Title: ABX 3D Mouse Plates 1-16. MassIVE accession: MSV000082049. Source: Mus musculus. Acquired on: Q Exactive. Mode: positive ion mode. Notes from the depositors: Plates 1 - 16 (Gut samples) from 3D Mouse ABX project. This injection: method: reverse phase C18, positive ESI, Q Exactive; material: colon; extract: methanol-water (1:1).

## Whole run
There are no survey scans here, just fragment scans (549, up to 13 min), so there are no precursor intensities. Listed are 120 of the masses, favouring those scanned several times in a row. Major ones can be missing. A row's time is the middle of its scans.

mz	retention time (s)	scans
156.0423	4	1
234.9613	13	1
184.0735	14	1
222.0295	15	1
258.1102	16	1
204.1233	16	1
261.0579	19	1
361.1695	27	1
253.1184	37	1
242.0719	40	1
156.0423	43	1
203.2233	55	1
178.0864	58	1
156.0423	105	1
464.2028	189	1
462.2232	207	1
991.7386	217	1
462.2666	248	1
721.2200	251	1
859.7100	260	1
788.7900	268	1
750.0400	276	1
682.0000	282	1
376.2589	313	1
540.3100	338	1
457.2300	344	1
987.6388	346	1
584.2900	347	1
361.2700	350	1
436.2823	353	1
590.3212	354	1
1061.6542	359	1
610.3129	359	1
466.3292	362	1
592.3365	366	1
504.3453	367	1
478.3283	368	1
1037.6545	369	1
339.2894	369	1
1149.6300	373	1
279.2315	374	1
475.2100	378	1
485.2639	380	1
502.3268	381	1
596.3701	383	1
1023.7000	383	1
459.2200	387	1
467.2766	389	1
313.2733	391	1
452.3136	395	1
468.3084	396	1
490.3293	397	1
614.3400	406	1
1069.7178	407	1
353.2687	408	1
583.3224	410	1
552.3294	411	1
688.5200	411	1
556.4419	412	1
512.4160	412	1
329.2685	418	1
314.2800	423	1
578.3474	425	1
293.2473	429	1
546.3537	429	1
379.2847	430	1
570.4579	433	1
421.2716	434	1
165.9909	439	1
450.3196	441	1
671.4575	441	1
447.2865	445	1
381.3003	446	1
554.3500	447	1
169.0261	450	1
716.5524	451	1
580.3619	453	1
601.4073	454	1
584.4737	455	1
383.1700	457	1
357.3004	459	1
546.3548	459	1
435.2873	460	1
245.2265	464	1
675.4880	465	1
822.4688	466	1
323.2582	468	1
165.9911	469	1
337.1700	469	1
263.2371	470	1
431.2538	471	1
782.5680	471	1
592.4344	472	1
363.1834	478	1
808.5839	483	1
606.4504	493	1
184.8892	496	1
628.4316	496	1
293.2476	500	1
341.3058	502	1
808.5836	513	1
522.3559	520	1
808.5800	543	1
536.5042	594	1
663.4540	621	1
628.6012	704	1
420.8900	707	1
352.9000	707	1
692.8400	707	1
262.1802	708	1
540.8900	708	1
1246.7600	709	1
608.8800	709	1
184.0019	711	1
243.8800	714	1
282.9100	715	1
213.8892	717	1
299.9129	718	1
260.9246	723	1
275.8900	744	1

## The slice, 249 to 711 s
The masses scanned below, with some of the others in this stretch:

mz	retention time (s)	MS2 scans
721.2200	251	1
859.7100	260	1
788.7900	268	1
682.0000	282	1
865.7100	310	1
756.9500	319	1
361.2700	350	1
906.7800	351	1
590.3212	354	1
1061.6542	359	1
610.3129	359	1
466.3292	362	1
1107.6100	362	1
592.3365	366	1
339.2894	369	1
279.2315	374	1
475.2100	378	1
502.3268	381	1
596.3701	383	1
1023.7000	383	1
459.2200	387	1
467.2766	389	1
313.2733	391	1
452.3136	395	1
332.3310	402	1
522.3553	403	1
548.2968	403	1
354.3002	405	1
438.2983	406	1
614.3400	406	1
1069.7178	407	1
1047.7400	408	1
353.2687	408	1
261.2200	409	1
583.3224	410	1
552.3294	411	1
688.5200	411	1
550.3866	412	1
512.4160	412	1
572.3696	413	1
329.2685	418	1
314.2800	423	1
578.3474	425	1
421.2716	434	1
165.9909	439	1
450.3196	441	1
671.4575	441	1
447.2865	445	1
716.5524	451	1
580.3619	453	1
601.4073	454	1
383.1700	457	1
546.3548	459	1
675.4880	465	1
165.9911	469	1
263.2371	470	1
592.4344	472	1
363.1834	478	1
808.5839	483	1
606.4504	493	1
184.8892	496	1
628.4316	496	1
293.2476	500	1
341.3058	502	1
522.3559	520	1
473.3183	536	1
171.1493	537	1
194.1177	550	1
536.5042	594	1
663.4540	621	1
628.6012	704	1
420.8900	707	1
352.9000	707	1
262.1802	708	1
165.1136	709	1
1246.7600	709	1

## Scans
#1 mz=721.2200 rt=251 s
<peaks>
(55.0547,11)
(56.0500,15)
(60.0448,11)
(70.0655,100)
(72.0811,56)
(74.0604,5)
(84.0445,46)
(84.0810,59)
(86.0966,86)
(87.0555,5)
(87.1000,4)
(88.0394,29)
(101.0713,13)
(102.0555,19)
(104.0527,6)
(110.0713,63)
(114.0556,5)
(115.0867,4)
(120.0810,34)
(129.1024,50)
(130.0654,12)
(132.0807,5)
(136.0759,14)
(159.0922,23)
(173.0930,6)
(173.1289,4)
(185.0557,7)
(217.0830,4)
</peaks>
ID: Ranked ion formulas (unconfirmed): C31H37N4O16+ 0.21. By mass alone: 110.0713 C5H8N3+, 86.0966 C5H12N+, 84.0810 C5H10N+, 72.0811 C4H10N+, 70.0655 C4H8N+.

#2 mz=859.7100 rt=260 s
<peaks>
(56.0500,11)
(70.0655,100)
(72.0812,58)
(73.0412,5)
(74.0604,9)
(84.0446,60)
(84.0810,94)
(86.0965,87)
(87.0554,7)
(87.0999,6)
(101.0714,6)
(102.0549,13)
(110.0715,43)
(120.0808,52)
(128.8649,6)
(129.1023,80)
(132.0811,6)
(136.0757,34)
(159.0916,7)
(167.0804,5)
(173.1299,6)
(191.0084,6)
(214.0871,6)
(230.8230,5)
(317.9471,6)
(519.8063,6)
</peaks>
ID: By mass alone: 129.1023 C6H13N2O+, 86.0965 C5H12N+, 84.0810 C5H10N+, 84.0446 C4H6NO+, 70.0655 C4H8N+.

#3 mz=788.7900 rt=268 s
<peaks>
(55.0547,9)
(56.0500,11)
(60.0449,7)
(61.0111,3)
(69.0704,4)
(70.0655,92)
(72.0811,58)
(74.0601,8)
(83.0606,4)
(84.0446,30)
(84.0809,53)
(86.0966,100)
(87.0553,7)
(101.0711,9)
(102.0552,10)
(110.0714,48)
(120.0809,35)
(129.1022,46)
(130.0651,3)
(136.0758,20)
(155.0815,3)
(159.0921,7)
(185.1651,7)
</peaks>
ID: By mass alone: 110.0714 C5H8N3+, 86.0966 C5H12N+, 84.0809 C5H10N+, 72.0811 C4H10N+, 70.0655 C4H8N+.

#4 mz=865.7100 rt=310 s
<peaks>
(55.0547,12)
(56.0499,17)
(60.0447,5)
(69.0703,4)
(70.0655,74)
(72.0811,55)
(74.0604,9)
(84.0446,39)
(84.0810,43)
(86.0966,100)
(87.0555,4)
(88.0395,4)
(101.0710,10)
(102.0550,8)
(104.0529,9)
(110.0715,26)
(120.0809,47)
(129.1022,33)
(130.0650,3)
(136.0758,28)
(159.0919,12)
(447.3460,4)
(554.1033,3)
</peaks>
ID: By mass alone: 120.0809 C8H10N+, 86.0966 C5H12N+, 84.0810 C5H10N+, 72.0811 C4H10N+, 70.0655 C4H8N+.

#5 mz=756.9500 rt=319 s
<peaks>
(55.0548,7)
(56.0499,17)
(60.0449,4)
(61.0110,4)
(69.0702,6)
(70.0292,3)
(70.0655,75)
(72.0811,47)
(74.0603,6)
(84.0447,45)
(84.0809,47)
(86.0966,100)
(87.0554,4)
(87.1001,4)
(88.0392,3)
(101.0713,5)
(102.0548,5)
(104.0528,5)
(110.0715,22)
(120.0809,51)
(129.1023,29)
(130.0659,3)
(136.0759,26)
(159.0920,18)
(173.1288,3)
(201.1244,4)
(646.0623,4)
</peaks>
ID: By mass alone: 120.0809 C8H10N+, 86.0966 C5H12N+, 84.0809 C5H10N+, 72.0811 C4H10N+, 70.0655 C4H8N+.

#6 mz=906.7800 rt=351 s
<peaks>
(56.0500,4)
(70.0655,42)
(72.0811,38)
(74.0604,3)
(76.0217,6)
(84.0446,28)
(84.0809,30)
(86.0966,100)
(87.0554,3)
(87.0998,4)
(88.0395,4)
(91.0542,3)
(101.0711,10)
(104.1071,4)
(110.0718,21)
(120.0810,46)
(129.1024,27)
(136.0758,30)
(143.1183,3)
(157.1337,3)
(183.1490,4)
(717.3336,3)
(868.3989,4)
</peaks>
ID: By mass alone: 120.0810 C8H10N+, 86.0966 C5H12N+, 84.0809 C5H10N+, 72.0811 C4H10N+, 70.0655 C4H8N+.

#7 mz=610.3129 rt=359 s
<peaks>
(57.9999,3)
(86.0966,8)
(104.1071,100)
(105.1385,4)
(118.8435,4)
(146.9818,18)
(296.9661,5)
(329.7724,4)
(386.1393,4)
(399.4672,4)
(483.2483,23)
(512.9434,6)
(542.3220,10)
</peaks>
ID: By mass alone: 104.1071 C5H14NO+, 86.0966 C5H12N+.

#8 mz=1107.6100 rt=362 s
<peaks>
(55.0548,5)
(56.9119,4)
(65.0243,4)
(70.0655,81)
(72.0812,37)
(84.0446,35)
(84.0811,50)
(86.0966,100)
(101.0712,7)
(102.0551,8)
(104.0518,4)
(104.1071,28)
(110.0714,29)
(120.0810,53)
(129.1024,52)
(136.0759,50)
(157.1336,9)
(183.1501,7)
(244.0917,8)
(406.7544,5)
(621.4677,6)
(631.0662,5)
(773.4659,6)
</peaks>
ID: [M+H]+ of C50H82N12O16; a weak lead is CC(C)CC(NC(=O)C(N)CCC(N)=O)C(=O)NC(CCCCN)C(=O)NC(C)C(=O)NC(CCC(=O)O)C(=O)NC(C(=O)NC(CCC(=O)O)C(=O)NC(CCCCN)C(=O)NC(Cc1ccc(O)cc1)C(=O)O)C(C)C or something close to it.

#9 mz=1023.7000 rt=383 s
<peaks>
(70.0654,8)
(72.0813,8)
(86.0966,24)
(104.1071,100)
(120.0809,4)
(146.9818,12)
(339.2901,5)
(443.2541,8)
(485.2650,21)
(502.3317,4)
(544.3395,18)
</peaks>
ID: By mass alone: 104.1071 C5H14NO+, 86.0966 C5H12N+, 72.0813 C4H10N+, 70.0654 C4H8N+.

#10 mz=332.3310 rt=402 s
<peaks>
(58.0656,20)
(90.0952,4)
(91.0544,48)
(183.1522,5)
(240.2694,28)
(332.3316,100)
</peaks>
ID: Benzyl-dimethyl-tetradecylammonium, CCCCCCCCCCCCCC[N+](C)(C)Cc1ccccc1 or a close isomer (C23H42N, [M]+).

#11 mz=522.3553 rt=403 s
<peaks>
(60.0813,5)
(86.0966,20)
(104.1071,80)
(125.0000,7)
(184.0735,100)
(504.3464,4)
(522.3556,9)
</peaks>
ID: lysophosphatidylcholine; LPC 18:1; C26H52NO7P; [M+H]+. Double-bond position and branching are not determined.

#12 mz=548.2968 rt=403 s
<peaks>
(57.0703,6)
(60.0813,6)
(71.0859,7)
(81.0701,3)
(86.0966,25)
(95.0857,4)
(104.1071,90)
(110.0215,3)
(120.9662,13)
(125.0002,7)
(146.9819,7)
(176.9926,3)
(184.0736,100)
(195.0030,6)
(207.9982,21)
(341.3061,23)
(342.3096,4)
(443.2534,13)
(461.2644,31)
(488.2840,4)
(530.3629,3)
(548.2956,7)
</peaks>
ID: Ion formula C24H48NNaO9P+; adduct and structure open. Class: Glycerophospholipids.

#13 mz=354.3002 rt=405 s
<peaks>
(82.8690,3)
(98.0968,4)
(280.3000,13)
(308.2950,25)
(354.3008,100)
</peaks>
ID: Peaks explained: 308.2950 C20H38NO+, 280.3000 C19H38N+, 98.0968 C6H12N+. Ion formula C21H40NO3+; adduct and structure open. Class: Carboxylic acids and derivatives.

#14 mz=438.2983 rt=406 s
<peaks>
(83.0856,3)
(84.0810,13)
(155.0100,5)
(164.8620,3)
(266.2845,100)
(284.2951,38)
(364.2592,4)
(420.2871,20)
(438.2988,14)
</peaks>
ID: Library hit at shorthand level: LPE O-16:1 | C21H44NO6P | [M+H]+.

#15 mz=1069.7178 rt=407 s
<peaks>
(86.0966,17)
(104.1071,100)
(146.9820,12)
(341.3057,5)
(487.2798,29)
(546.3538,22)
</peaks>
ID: Ion formula C52H108N2NaO14P2+; adduct and structure open.

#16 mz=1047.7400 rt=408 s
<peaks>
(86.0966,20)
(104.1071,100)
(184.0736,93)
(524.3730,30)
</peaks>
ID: Assigned product ions: 184.0736 C5H15NO4P+, 104.1071 C5H14NO+, 86.0966 C5H12N+. Ion formula C52H109N2O14P2+; adduct and structure open.

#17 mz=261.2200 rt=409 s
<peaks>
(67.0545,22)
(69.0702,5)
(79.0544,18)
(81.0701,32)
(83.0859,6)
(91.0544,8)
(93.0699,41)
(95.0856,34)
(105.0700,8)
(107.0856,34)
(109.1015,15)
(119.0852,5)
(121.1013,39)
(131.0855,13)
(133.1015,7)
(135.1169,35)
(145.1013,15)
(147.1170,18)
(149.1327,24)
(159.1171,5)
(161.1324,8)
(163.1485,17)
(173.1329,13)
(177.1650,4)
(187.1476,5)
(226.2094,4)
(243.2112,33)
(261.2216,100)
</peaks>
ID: Ion formula C18H29O+; adduct and structure open.

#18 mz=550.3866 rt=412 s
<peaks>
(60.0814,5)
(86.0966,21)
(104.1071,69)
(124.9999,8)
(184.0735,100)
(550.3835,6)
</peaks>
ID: Peaks explained: 184.0735 C5H15NO4P+, 124.9999 C2H6O4P+, 104.1071 C5H14NO+, 86.0966 C5H12N+. LPC 20:1, C28H56NO7P, [M+H]+; lysophosphatidylcholine by its class-specific fragments.

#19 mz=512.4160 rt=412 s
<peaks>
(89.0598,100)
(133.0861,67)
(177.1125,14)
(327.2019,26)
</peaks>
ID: C26H58NO8+; most likely C26H54O8 as [M+NH4]+. No structure assigned. Class: Organooxygen compounds.

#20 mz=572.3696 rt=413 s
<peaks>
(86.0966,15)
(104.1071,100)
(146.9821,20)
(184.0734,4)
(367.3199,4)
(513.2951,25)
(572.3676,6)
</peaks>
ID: Appears at about the same time as scan 18, and the two masses fit one molecule, C28H56NO7P, as [M+H]+ there and [M+Na]+ here. That would make the ion C28H56NNaO7P+.

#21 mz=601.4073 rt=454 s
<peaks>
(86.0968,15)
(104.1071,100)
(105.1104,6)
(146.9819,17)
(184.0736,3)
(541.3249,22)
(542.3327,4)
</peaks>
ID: By mass alone: 104.1071 C5H14NO+, 86.0968 C5H12N+.

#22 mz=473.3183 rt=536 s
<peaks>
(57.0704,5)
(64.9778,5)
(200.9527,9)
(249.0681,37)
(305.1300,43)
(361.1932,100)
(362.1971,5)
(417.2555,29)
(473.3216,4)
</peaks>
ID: C29H46O3P+; most likely C29H45O3P as [M+H]+. No structure assigned.
Structure candidates for C29H45O3P [M+H]+, most likely first: CC(C)(C)c1ccc(OP(C)(=O)Oc2ccc(C(C)(C)C)cc2C(C)(C)C)c(C(C)(C)C)c1: 25%; bis(2,4-ditert-butylphenyl) methyl phosphite, COP(Oc1ccc(C(C)(C)C)cc1C(C)(C)C)Oc1ccc(C(C)(C)C)cc1C(C)(C)C: 14%; Cc1cc(C(C)(C)C)c(OP(O)Oc2ccc(C(C)(C)C)cc2C(C)(C)C)c(C(C)(C)C)c1: 11%; other: 50%

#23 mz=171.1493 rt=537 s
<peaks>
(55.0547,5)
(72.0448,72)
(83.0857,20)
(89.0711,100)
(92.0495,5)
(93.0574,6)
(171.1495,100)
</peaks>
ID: C9H19N2O+; most likely C9H18N2O as [M+H]+. No structure assigned.
Structure candidates for C9H18N2O [M+H]+, most likely first: 3-Cyclohexyl-1,1-dimethylurea, CN(C)C(=O)NC1CCCCC1: 28%; other: 72%

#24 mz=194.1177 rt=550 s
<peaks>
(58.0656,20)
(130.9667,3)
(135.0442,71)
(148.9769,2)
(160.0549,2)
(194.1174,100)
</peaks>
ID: Assigned product ions: 135.0442 C8H7O2+, 58.0656 C3H8N+. C11H16NO2+; most likely C11H15NO2 as [M+H]+. No structure assigned.
Structure candidates for C11H15NO2 [M+H]+, most likely first: 1,3-Benzodioxolylbutanamine, CCC(N)Cc1ccc2c(c1)OCO2: 13%; 3-[[ethyl(methyl)amino]methyl]benzoic acid, CCN(C)Cc1cccc(C(=O)O)c1: 5%; CNC(C)Cc1cccc(C(=O)O)c1 (in silico): 4%; other: 78%

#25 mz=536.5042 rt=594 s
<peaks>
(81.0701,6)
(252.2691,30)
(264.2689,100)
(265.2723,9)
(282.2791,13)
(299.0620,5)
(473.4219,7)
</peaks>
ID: Fragment formulas: 264.2689 C18H34N+, 252.2691 C17H34N+. The fragments point to ceramide: Cer 18:1;O2/16:1, C34H65NO3, [M+H]+.

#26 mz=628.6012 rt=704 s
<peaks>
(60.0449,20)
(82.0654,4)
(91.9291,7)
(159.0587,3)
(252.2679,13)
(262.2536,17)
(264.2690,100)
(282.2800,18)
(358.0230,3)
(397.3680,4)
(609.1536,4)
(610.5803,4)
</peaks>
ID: Lipid: Cer 18:1;O2/24:2 (C42H79NO3, [M+H-H2O]+).

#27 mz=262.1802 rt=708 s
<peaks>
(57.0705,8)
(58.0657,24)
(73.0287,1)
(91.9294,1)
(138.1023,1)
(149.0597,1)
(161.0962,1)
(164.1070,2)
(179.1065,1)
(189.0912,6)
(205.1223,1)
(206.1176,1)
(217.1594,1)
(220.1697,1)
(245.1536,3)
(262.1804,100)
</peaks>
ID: Ion formula C16H24NO2+; adduct and structure open.

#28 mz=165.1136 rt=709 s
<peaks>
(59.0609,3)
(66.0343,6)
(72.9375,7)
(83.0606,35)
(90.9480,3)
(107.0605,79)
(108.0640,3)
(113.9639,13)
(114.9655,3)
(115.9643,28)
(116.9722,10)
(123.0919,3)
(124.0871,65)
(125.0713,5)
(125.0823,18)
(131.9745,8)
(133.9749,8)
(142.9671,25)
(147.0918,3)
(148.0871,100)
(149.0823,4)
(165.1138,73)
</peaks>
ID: Assigned ions: 148.0871 C8H10N3+, 125.0823 C5H9N4+, 124.0871 C6H10N3+, 107.0605 C6H7N2+, 83.0606 C4H7N2+, 66.0343 C4H4N+. Ion formula C8H13N4+; adduct and structure open.

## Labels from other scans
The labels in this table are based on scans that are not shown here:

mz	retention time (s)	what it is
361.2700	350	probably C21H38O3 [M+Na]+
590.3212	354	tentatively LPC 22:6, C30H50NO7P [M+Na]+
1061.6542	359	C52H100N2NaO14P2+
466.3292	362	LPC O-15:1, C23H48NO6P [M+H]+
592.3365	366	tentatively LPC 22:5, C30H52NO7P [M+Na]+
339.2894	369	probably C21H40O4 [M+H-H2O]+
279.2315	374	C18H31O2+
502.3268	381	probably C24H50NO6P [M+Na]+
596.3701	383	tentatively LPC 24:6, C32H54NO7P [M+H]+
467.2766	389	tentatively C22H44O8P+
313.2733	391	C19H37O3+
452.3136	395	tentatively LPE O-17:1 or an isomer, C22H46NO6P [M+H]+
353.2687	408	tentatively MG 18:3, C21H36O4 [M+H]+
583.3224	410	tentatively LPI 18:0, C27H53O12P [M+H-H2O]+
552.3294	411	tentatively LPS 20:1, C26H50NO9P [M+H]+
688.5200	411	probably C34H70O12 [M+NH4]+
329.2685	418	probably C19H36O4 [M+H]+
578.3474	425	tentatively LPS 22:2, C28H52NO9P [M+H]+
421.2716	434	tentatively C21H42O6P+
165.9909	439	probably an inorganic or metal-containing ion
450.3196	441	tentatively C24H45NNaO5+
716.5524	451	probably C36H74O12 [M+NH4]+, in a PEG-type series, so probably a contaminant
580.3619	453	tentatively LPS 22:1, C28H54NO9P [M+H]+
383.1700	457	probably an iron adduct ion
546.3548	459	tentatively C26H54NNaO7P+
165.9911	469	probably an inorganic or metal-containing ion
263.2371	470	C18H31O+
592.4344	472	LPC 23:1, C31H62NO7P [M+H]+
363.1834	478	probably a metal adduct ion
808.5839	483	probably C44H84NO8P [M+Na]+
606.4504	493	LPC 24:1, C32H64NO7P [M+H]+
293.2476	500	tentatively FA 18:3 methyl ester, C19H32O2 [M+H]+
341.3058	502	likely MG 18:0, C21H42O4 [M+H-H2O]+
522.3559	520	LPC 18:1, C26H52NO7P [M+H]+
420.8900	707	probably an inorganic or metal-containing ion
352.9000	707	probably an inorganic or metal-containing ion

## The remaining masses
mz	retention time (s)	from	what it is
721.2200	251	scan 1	unlabelled
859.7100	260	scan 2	unlabelled
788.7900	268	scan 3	unlabelled
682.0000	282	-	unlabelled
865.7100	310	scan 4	unlabelled
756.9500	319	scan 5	unlabelled
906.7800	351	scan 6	unlabelled
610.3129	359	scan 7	unlabelled
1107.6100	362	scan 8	tentatively CC(C)CC(NC(=O)C(N)CCC(N)=O)C(=O)NC(CCCCN)C(=O)NC(C)C(=O)NC(CCC(=O)O)C(=O)NC(C(=O)NC(CCC(=O)O)C(=O)NC(CCCCN)C(=O)NC(Cc1ccc(O)cc1)C(=O)O)C(C)C or an isomer, C50H82N12O16 [M+H]+
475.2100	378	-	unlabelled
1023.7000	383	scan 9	unlabelled
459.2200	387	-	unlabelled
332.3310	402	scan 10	Benzyl-dimethyl-tetradecylammonium or an isomer, C23H42N [M]+, usually a lab contaminant
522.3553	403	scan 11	LPC 18:1, C26H52NO7P [M+H]+
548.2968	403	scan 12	C24H48NNaO9P+
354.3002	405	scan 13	C21H40NO3+
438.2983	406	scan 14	putatively LPE O-16:1, C21H44NO6P [M+H]+
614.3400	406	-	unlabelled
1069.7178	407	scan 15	C52H108N2NaO14P2+
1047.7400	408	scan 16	C52H109N2O14P2+
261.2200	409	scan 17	C18H29O+
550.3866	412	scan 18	LPC 20:1, C28H56NO7P [M+H]+
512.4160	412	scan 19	probably C26H54O8 [M+NH4]+
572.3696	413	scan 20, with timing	probably [M+Na]+ of the molecule that gives 550.3866 (LPC 20:1)
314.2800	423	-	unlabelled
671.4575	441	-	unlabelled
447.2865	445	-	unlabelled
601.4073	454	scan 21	unlabelled
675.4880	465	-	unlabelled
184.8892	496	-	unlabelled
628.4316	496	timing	probably [M+Na]+ of the molecule that gives 606.4504 (LPC 24:1)
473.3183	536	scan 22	probably C29H45O3P [M+H]+
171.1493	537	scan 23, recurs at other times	probably C9H18N2O [M+H]+ (perhaps background, or a peak's tail)
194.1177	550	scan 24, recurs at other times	probably C11H15NO2 [M+H]+ (perhaps background, or a peak's tail)
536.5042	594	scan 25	Cer 18:1;O2/16:1, C34H65NO3 [M+H]+
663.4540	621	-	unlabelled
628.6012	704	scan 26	Cer 18:1;O2/24:2, C42H79NO3 [M+H-H2O]+
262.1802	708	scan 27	C16H24NO2+
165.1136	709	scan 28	C8H13N4+
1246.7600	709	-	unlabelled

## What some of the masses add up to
- At 412 s, 2 masses probably come from one molecule, LPC 20:1 (C28H56NO7P): 550.3866 [M+H]+ and 572.3696 [M+Na]+.
- At 493 s, 2 masses probably come from one molecule, LPC 24:1 (C32H64NO7P): 606.4504 [M+H]+ and 628.4316 [M+Na]+.